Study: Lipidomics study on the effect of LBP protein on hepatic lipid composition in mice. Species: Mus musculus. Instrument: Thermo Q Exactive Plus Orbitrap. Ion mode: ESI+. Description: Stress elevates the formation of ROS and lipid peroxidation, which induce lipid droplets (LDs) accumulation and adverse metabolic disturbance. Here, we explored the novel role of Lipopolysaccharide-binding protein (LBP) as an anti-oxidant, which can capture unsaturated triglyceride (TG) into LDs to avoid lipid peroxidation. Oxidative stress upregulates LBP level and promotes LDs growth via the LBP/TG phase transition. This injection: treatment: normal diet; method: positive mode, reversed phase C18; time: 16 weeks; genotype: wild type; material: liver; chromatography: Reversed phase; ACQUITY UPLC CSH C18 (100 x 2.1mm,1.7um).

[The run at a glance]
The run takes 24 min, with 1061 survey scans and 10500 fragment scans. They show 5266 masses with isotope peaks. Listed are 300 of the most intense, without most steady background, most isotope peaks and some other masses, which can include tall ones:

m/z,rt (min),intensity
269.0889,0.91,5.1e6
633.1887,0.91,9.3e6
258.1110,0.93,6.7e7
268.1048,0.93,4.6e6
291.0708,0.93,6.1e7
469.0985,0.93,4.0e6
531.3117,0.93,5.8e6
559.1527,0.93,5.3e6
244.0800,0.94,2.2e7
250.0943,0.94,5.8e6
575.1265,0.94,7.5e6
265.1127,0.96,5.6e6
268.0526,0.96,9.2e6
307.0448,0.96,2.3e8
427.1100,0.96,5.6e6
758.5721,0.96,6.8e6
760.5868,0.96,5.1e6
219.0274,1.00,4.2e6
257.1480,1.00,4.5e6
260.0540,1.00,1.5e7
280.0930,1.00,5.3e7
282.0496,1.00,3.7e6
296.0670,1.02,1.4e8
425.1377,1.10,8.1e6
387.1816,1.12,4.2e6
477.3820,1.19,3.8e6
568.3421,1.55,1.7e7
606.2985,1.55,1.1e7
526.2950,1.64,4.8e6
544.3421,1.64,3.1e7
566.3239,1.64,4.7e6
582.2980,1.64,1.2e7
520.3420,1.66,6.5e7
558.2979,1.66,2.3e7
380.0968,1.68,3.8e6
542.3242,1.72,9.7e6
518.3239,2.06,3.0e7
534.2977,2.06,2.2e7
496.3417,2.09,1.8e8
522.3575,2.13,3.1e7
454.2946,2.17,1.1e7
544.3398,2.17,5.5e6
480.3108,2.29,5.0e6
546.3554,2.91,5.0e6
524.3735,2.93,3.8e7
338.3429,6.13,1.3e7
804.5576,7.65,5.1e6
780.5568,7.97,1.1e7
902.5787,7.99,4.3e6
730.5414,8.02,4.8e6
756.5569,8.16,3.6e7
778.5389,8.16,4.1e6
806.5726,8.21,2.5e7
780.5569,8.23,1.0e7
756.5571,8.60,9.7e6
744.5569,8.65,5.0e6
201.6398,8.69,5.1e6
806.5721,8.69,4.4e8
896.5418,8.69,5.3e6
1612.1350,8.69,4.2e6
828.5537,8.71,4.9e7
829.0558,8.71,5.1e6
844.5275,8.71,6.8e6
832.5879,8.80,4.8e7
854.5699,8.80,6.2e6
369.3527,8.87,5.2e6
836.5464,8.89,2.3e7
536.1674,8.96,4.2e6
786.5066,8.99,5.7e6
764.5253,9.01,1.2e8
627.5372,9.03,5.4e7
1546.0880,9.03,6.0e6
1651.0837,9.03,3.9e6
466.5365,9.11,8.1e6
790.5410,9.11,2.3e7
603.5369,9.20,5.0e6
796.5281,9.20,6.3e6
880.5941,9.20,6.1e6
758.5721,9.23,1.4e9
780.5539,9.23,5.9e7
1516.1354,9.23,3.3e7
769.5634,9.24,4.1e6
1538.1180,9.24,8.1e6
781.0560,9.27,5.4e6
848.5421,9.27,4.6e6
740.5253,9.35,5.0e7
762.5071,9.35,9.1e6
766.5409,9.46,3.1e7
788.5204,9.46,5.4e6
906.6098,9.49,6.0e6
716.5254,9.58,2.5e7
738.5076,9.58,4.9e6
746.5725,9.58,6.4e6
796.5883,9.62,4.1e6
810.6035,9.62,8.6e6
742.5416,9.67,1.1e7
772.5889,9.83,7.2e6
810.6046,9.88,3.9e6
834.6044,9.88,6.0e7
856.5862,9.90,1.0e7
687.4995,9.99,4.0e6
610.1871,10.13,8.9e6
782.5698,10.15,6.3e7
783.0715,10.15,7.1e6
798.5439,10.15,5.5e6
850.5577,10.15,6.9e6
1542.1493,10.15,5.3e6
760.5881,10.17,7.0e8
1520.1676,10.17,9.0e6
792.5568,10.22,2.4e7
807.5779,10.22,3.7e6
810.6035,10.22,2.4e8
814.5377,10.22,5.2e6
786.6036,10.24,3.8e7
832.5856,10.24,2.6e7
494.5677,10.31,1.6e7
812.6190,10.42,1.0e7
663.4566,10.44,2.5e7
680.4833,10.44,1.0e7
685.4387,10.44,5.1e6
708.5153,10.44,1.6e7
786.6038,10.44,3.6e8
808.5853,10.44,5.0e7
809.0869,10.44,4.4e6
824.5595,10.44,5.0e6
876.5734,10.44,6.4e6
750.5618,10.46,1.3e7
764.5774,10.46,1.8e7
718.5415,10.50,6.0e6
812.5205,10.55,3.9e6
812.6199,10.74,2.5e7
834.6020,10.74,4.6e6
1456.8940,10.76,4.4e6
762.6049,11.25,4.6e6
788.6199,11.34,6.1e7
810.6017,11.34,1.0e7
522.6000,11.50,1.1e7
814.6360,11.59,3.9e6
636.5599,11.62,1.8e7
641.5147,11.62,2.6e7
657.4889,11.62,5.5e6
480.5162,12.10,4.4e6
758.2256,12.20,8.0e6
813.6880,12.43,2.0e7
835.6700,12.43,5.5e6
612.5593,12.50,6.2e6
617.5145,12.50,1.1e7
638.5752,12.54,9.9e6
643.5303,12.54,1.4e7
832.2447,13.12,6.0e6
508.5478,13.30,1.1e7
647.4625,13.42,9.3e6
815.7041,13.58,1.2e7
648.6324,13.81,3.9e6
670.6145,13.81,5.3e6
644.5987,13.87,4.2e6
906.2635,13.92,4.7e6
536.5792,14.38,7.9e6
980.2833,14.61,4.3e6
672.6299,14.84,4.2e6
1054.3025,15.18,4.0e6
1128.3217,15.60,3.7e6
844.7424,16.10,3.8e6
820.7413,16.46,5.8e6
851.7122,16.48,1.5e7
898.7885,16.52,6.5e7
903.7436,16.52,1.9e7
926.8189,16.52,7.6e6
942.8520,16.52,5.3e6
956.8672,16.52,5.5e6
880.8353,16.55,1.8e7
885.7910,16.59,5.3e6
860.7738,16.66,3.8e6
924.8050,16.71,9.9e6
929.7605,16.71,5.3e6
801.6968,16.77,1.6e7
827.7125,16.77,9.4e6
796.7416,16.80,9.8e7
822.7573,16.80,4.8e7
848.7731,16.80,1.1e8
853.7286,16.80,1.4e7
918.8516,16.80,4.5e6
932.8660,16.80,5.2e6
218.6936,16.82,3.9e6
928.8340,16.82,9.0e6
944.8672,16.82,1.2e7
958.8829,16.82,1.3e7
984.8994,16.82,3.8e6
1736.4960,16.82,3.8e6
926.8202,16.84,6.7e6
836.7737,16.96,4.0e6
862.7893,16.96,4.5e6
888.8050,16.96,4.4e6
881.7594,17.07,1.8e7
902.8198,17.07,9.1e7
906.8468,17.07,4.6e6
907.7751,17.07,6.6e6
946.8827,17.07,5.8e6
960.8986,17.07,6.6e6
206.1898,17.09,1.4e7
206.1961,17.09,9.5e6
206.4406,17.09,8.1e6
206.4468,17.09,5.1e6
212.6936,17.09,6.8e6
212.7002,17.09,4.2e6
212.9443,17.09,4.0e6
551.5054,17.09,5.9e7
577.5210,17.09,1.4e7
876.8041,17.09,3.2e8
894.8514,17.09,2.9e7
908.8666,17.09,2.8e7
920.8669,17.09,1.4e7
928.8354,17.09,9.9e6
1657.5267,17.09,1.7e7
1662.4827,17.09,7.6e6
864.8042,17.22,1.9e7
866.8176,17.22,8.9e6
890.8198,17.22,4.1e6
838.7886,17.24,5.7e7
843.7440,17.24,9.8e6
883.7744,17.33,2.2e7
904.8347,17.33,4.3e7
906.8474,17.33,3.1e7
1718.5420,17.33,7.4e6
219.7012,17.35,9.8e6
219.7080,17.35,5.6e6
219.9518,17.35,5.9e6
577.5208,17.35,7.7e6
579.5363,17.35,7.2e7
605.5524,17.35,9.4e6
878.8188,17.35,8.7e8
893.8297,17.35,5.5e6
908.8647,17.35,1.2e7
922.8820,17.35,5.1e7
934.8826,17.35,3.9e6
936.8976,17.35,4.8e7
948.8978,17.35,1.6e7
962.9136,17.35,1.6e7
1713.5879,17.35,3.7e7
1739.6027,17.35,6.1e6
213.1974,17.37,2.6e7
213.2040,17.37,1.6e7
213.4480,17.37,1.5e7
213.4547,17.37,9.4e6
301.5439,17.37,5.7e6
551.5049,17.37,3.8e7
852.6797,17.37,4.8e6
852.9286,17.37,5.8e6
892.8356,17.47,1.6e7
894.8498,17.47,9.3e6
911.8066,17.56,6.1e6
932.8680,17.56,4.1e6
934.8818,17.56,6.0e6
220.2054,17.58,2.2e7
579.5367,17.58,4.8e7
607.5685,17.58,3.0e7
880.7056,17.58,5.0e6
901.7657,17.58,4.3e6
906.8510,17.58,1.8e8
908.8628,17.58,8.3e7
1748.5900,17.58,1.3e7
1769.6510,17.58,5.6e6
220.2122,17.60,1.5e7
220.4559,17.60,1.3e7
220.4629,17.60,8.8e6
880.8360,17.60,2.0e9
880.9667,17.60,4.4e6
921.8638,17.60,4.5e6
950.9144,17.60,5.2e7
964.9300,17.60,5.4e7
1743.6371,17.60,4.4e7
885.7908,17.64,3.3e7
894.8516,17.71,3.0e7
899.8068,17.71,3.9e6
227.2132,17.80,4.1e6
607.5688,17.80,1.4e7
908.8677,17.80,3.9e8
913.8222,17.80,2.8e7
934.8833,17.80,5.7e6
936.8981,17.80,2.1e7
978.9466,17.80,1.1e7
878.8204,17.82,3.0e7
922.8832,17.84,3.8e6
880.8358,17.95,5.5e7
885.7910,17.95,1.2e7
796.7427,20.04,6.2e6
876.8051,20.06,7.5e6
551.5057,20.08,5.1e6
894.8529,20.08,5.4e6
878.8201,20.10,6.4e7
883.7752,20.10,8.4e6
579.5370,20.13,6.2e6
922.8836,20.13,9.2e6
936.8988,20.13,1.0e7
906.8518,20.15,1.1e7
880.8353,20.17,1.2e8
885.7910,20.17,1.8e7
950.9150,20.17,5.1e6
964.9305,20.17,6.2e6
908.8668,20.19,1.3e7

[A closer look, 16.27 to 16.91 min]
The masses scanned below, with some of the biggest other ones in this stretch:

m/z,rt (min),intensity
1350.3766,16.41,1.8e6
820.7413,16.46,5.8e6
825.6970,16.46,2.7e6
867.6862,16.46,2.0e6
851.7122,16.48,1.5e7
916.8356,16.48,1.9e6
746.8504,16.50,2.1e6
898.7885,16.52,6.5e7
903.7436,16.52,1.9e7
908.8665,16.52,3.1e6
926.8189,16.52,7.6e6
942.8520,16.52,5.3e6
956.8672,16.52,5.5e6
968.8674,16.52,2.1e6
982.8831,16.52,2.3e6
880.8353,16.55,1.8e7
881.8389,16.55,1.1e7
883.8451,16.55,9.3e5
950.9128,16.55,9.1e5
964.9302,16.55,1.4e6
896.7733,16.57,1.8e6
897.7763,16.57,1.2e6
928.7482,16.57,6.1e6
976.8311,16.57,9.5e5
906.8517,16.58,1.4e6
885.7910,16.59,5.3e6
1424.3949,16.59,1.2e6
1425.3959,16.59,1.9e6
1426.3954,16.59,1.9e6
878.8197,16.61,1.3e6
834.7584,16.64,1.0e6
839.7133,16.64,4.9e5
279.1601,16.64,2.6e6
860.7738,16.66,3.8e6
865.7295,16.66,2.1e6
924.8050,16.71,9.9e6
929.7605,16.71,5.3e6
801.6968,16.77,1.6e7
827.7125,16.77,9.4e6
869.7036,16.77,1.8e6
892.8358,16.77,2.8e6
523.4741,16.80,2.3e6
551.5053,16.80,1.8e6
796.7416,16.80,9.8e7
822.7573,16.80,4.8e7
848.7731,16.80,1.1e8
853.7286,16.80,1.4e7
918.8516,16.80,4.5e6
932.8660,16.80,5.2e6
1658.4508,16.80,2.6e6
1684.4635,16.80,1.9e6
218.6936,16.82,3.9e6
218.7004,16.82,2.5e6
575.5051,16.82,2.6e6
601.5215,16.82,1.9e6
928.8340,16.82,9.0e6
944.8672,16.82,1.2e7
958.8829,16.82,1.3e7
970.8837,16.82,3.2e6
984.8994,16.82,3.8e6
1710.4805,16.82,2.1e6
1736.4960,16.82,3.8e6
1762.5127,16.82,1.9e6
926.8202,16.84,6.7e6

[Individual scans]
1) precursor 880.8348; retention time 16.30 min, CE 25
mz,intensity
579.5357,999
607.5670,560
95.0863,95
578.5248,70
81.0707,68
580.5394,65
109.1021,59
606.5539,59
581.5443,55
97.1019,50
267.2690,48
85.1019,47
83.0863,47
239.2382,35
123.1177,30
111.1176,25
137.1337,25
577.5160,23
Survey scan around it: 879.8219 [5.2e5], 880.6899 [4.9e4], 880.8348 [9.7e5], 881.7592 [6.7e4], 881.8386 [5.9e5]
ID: Assigned product ions: 109.1021 C8H13+, 97.1019 C7H13+, 95.0863 C7H11+, 81.0707 C6H9+. Level 3: TG 52:0 | C55H106O6 | [M+NH4]+.

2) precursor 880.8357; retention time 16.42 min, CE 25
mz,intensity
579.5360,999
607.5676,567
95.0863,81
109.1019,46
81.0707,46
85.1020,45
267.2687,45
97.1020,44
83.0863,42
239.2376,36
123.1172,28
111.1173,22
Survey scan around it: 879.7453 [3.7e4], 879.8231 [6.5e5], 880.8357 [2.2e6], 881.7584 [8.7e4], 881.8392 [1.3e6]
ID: Fragment formulas: 109.1019 C8H13+, 95.0863 C7H11+. [M+NH4]+ of TG 52:0, C55H106O6 (rule-based lipid annotation).

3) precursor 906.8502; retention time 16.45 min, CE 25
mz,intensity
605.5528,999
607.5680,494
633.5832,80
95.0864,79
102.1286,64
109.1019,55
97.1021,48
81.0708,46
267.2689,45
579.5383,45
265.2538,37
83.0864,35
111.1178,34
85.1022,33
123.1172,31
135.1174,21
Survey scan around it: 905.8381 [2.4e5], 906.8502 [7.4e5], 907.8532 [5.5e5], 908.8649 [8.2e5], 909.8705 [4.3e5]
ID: Assigned ions: 102.1286 C6H16N+, 95.0864 C7H11+. Lipid: TG 54:1 (C57H108O6, [M+NH4]+). Sum composition; the individual chains are not resolved.

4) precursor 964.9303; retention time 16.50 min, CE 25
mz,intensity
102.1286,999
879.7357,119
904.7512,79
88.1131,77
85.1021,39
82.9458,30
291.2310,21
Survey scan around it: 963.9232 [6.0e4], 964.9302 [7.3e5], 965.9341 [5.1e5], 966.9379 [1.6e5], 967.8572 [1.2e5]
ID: Fragments with one fitting formula: 102.1286 C6H16N+, 88.1131 C5H14N+.

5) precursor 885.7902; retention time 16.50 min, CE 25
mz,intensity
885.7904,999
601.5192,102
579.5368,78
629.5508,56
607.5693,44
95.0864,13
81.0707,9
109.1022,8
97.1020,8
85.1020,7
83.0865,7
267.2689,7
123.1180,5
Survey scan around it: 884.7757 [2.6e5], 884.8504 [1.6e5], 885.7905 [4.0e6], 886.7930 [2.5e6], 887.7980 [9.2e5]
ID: This mass peaks at the same time as that of scan 1, and together they fit one molecule, C55H106O6, as [M+NH4]+ there and [M+Na]+ here. That would make the ion C55H106NaO6+.

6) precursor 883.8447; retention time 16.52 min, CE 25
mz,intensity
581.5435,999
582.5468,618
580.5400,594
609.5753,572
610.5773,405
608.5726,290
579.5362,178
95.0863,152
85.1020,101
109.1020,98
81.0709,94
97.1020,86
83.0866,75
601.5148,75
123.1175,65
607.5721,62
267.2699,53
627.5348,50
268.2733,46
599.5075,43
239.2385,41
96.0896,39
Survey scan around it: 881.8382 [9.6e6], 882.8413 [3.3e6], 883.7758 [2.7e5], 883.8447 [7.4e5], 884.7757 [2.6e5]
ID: Fragments with one fitting formula: 109.1020 C8H13+, 97.1020 C7H13+, 95.0863 C7H11+, 85.1020 C6H13+, 81.0709 C6H9+.

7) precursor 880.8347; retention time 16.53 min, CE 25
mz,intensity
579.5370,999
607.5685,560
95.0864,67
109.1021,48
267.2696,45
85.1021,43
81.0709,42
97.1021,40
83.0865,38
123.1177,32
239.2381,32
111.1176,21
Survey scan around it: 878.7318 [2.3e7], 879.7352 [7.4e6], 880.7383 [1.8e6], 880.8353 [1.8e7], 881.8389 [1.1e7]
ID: Fragments: 267.2696 C18H35O+, 109.1021 C8H13+, 95.0864 C7H11+, 85.1021 C6H13+, 81.0709 C6H9+. Level 3: TG 52:0 | C55H106O6 | [M+NH4]+. Only the total of carbons and double bonds is known.

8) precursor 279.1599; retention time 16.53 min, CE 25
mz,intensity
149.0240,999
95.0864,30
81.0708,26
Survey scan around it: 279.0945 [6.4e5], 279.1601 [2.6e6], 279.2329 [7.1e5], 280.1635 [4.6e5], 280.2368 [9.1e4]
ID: Likely formula C16H22O4 ([M+H]+, ion C16H23O4+). (p = 0.99)

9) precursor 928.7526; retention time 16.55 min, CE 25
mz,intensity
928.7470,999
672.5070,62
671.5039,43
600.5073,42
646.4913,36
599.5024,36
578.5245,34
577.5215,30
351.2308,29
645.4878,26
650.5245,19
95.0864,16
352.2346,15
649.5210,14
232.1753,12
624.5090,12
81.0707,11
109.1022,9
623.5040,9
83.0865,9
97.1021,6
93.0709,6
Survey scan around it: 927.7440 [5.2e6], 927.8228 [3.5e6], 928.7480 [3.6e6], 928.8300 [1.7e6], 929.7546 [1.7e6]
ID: Best ion formula, uncertain: C59H100NaO6+. The selected precursor is its M+1 isotope peak.

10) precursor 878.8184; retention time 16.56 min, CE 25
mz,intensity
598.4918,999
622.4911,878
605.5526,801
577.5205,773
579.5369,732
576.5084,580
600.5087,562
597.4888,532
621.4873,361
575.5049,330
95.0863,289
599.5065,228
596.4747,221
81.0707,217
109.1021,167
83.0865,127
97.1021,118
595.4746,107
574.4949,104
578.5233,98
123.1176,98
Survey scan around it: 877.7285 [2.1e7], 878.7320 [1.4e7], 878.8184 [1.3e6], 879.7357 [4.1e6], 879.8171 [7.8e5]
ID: Fragment formulas: 123.1176 C9H15+, 109.1021 C8H13+, 97.1021 C7H13+, 95.0863 C7H11+, 83.0865 C6H11+, 81.0707 C6H9+. Ion formula C55H108NO6+; adduct and structure open. The spectrum may be mixed.

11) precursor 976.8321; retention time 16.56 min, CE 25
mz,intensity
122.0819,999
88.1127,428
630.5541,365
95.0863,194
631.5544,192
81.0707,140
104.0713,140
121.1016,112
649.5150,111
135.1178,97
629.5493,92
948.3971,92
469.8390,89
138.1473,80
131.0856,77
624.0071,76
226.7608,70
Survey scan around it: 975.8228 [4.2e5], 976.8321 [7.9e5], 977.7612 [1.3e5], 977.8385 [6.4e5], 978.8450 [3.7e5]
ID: Ion formula C63H110NO6+; adduct and structure open. (p = 0.92) Likely class: Glycerolipids. A better scan would help confirm this.

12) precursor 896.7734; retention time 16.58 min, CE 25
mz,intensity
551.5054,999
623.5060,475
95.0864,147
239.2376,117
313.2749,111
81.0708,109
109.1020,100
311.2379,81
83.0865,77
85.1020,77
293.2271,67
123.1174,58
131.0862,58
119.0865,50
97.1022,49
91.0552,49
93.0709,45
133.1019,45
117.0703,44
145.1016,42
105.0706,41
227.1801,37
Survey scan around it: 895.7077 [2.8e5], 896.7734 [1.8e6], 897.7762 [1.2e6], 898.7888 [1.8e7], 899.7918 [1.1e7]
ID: Lipid: TG 54:6 (C57H98O6, [M+NH4]+).

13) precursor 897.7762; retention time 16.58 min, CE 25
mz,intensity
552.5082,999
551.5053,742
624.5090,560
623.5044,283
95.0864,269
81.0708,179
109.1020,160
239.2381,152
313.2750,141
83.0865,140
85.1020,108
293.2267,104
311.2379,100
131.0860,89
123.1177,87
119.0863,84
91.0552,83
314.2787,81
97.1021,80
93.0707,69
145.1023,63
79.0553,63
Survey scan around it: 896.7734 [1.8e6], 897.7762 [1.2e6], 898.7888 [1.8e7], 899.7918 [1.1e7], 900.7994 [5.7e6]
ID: Ion formula C57H102NO6+; adduct and structure open. The selected precursor is its M+1 isotope peak.

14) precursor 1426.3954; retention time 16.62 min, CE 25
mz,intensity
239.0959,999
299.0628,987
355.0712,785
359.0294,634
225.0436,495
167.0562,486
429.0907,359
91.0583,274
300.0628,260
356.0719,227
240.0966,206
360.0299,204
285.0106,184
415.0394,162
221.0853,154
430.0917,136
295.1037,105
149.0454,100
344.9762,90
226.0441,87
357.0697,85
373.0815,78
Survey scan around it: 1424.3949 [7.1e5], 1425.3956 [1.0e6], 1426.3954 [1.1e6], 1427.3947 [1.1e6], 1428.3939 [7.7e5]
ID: Likely siloxane background ion. (p = 0.95)

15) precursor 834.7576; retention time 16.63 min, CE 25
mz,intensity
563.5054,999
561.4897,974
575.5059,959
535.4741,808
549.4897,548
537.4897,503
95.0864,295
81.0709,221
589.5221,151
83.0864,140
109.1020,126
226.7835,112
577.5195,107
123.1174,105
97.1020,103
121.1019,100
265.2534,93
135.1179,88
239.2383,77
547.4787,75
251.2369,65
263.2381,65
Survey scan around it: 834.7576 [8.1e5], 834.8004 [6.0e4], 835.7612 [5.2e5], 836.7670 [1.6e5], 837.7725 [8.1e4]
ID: Assigned product ions: 575.5059 C37H67O4+, 95.0864 C7H11+. Lipid: TG 49:2 (C52H96O6, [M+NH4]+). Sum composition; the individual chains are not resolved.

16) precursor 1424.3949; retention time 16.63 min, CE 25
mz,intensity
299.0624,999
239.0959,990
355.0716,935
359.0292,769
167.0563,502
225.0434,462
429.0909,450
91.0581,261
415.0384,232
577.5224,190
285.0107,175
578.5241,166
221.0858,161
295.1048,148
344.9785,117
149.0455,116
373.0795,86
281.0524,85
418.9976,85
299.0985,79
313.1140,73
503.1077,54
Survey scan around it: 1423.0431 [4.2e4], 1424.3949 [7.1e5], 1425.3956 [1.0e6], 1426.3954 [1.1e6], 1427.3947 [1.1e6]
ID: Likely siloxane background ion. (p = 0.95)

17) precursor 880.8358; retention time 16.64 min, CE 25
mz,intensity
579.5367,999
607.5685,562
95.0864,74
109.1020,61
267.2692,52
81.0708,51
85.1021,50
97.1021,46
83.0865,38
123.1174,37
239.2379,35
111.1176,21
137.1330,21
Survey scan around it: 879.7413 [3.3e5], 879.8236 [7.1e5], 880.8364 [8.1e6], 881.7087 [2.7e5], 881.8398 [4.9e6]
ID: Assigned ions: 109.1020 C8H13+, 95.0864 C7H11+. Lipid: TG 52:0 (C55H106O6, [M+NH4]+). Only the total of carbons and double bonds is known.

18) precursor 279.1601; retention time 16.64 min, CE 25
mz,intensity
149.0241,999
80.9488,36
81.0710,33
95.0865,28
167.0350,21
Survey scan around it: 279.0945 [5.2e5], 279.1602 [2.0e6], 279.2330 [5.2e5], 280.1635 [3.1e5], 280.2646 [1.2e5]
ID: Ion formula C16H23O4+; adduct and structure open. (p = 1.00)

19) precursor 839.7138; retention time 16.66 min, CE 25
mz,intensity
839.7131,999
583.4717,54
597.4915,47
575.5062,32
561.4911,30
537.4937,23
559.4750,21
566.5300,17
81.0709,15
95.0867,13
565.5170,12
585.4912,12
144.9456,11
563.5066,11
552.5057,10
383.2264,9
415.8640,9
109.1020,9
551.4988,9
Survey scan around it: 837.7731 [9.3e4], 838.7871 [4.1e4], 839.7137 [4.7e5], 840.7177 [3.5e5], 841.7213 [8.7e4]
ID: Comes out with scan 15, and together they fit one molecule, C52H96O6, as [M+NH4]+ there and [M+Na]+ here. The ion is then C52H96NaO6+.

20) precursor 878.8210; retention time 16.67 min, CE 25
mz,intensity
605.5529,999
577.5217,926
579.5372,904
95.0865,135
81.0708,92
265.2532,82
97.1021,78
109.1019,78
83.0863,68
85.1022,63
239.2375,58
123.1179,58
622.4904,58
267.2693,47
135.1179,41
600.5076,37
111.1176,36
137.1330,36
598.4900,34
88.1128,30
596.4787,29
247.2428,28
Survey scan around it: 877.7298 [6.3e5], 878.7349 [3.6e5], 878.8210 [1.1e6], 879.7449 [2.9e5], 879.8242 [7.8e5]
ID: Assigned product ions: 605.5529 C39H73O4+, 579.5372 C37H71O4+, 577.5217 C37H69O4+. [M+NH4]+ of TG 52:1, C55H104O6 (rule-based lipid annotation). Sum composition; the individual chains are not resolved.

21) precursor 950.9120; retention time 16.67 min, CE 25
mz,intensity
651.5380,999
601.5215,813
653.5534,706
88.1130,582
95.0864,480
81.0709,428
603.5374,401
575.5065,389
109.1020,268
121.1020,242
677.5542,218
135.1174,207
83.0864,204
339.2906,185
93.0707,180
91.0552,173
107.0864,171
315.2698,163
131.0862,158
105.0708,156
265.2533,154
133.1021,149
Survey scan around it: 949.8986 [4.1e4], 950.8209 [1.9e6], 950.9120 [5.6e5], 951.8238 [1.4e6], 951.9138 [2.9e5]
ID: Fragments with one fitting formula: 121.1020 C9H13+, 109.1020 C8H13+, 95.0864 C7H11+, 88.1130 C5H14N+, 81.0709 C6H9+. The spectrum may be mixed.

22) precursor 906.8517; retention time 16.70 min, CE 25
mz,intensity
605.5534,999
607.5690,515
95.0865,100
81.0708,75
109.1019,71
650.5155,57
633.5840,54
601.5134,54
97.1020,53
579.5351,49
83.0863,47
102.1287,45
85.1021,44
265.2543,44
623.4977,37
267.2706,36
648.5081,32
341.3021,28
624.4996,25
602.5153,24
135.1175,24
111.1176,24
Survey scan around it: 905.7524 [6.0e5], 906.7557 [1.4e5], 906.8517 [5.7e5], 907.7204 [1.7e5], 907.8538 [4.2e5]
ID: Peaks explained: 607.5690 C39H75O4+, 605.5534 C39H73O4+, 95.0865 C7H11+, 81.0708 C6H9+. [M+NH4]+ of TG 54:1, C57H108O6 (rule-based lipid annotation).

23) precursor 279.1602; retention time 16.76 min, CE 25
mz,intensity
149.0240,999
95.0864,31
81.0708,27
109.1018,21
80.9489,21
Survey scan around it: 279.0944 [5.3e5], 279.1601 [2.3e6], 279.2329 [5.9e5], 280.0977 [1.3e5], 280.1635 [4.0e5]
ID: Ion formula C16H23O4+; adduct and structure open. (p = 1.00)

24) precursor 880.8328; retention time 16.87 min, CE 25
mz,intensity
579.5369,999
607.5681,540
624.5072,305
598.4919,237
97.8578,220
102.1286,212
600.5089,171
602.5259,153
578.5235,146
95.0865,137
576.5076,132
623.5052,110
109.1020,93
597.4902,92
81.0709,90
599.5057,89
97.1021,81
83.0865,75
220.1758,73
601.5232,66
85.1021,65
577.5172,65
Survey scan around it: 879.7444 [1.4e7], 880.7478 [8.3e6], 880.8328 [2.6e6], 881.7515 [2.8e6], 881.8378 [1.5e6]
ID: Assigned product ions: 109.1020 C8H13+, 95.0865 C7H11+, 81.0709 C6H9+. Ion formula C55H110NO6+; adduct and structure open. The spectrum may be mixed.

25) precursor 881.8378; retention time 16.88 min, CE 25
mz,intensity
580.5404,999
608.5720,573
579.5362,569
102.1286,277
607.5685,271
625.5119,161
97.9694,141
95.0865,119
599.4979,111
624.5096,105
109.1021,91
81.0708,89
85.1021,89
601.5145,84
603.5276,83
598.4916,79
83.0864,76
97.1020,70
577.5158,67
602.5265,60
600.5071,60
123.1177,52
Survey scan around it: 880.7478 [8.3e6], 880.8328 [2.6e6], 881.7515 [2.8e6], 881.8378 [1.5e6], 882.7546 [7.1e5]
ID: Best ion formula, uncertain: C55H110NO6+. The selected precursor is its M+1 isotope peak. The spectrum may be mixed.

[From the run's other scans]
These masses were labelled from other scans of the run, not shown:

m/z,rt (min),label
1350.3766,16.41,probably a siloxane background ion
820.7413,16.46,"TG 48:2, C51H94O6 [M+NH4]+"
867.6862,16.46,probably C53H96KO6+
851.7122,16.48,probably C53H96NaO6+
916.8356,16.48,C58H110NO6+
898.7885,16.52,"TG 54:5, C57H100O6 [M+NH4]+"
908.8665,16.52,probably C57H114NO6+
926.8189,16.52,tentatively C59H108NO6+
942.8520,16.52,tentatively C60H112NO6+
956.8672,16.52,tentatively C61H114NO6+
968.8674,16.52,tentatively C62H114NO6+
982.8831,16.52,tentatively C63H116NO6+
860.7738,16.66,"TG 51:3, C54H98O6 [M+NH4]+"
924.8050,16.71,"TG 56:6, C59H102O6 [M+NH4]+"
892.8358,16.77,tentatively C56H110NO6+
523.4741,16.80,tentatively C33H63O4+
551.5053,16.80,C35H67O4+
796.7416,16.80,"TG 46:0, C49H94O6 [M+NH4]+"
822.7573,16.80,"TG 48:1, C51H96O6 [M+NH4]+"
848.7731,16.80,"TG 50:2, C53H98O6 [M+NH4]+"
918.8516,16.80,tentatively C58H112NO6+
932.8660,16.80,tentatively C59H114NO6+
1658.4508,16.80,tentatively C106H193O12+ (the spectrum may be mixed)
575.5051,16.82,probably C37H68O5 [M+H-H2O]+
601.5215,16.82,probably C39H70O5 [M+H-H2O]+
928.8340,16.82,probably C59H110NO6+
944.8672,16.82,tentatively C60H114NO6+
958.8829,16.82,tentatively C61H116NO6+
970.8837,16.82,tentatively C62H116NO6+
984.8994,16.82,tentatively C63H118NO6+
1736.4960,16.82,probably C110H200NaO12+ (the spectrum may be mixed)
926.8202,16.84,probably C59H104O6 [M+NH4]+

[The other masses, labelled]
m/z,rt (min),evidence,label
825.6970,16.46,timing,probably [M+Na]+ of the molecule that gives 820.7413 (TG 48:2)
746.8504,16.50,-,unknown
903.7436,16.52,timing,probably [M+Na]+ of the molecule that gives 898.7885 (TG 54:5)
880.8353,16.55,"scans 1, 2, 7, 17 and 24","TG 52:0, C55H106O6 [M+NH4]+"
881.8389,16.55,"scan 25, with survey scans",probably an isotope peak of 880.8353
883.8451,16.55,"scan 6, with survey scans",probably an isotope peak of 880.8353
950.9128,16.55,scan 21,unknown
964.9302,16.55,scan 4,unknown
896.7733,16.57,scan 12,"TG 54:6, C57H98O6 [M+NH4]+"
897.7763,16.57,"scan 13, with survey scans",probably an isotope peak of 896.7733
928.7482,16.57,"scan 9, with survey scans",probably an isotope peak of 927.7444
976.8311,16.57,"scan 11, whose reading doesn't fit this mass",unknown
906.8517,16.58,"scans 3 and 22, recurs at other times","TG 54:1, C57H108O6 [M+NH4]+ (perhaps background, or a peak's tail)"
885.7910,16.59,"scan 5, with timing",probably [M+Na]+ of the molecule that gives 880.8353 (TG 52:0)
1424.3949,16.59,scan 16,probably a siloxane background ion
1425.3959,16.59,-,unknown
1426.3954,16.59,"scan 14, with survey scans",probably an isotope peak of 1425.3959
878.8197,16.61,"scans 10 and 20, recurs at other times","TG 52:1, C55H104O6 [M+NH4]+ (perhaps background, or a peak's tail)"
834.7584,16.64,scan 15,"TG 49:2, C52H96O6 [M+NH4]+"
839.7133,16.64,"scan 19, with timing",probably [M+Na]+ of the molecule that gives 834.7584 (TG 49:2)
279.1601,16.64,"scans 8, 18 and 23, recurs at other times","probably C16H22O4 [M+H]+ (perhaps background, or a peak's tail)"
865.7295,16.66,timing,probably [M+Na]+ of the molecule that gives 860.7738 (TG 51:3)
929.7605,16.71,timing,probably [M+Na]+ of the molecule that gives 924.8050 (TG 56:6)
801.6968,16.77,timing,probably [M+Na]+ of the molecule that gives 796.7416 (TG 46:0)
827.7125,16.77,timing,probably [M+Na]+ of the molecule that gives 822.7573 (TG 48:1)
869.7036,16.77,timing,probably [M+K]+ of the molecule that gives 848.7731 (TG 50:2)
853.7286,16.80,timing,probably [M+Na]+ of the molecule that gives 848.7731 (TG 50:2)
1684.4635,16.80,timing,probably [2M+Na]+ of the molecule that gives 848.7731 (TG 50:2)
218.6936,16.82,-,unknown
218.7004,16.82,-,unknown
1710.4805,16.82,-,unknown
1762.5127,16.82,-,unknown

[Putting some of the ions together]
- At 16.46 min, 2 masses probably come from one molecule, TG 48:2 (C51H94O6): 820.7413 [M+NH4]+ and 825.6970 [M+Na]+.
- At 16.52 min, 2 masses probably come from one molecule, TG 54:5 (C57H100O6): 898.7885 [M+NH4]+ and 903.7436 [M+Na]+.
- At 16.55 min, 2 masses probably come from one molecule, TG 52:0 (C55H106O6): 880.8353 [M+NH4]+ and 885.7910 [M+Na]+.
- At 16.64 min, 2 masses probably come from one molecule, TG 49:2 (C52H96O6): 834.7584 [M+NH4]+ and 839.7133 [M+Na]+.
- At 16.66 min, 2 masses probably come from one molecule, TG 51:3 (C54H98O6): 860.7738 [M+NH4]+ and 865.7295 [M+Na]+.
- At 16.71 min, 2 masses probably come from one molecule, TG 56:6 (C59H102O6): 924.8050 [M+NH4]+ and 929.7605 [M+Na]+.
- At 16.80 min, 4 masses probably come from one molecule, TG 50:2 (C53H98O6): 848.7731 [M+NH4]+, 853.7286 [M+Na]+, 869.7036 [M+K]+ and 1684.4635 [2M+Na]+.
- At 16.80 min, 2 masses probably come from one molecule, TG 46:0 (C49H94O6): 796.7416 [M+NH4]+ and 801.6968 [M+Na]+.
- At 16.80 min, 2 masses probably come from one molecule, TG 48:1 (C51H96O6): 822.7573 [M+NH4]+ and 827.7125 [M+Na]+.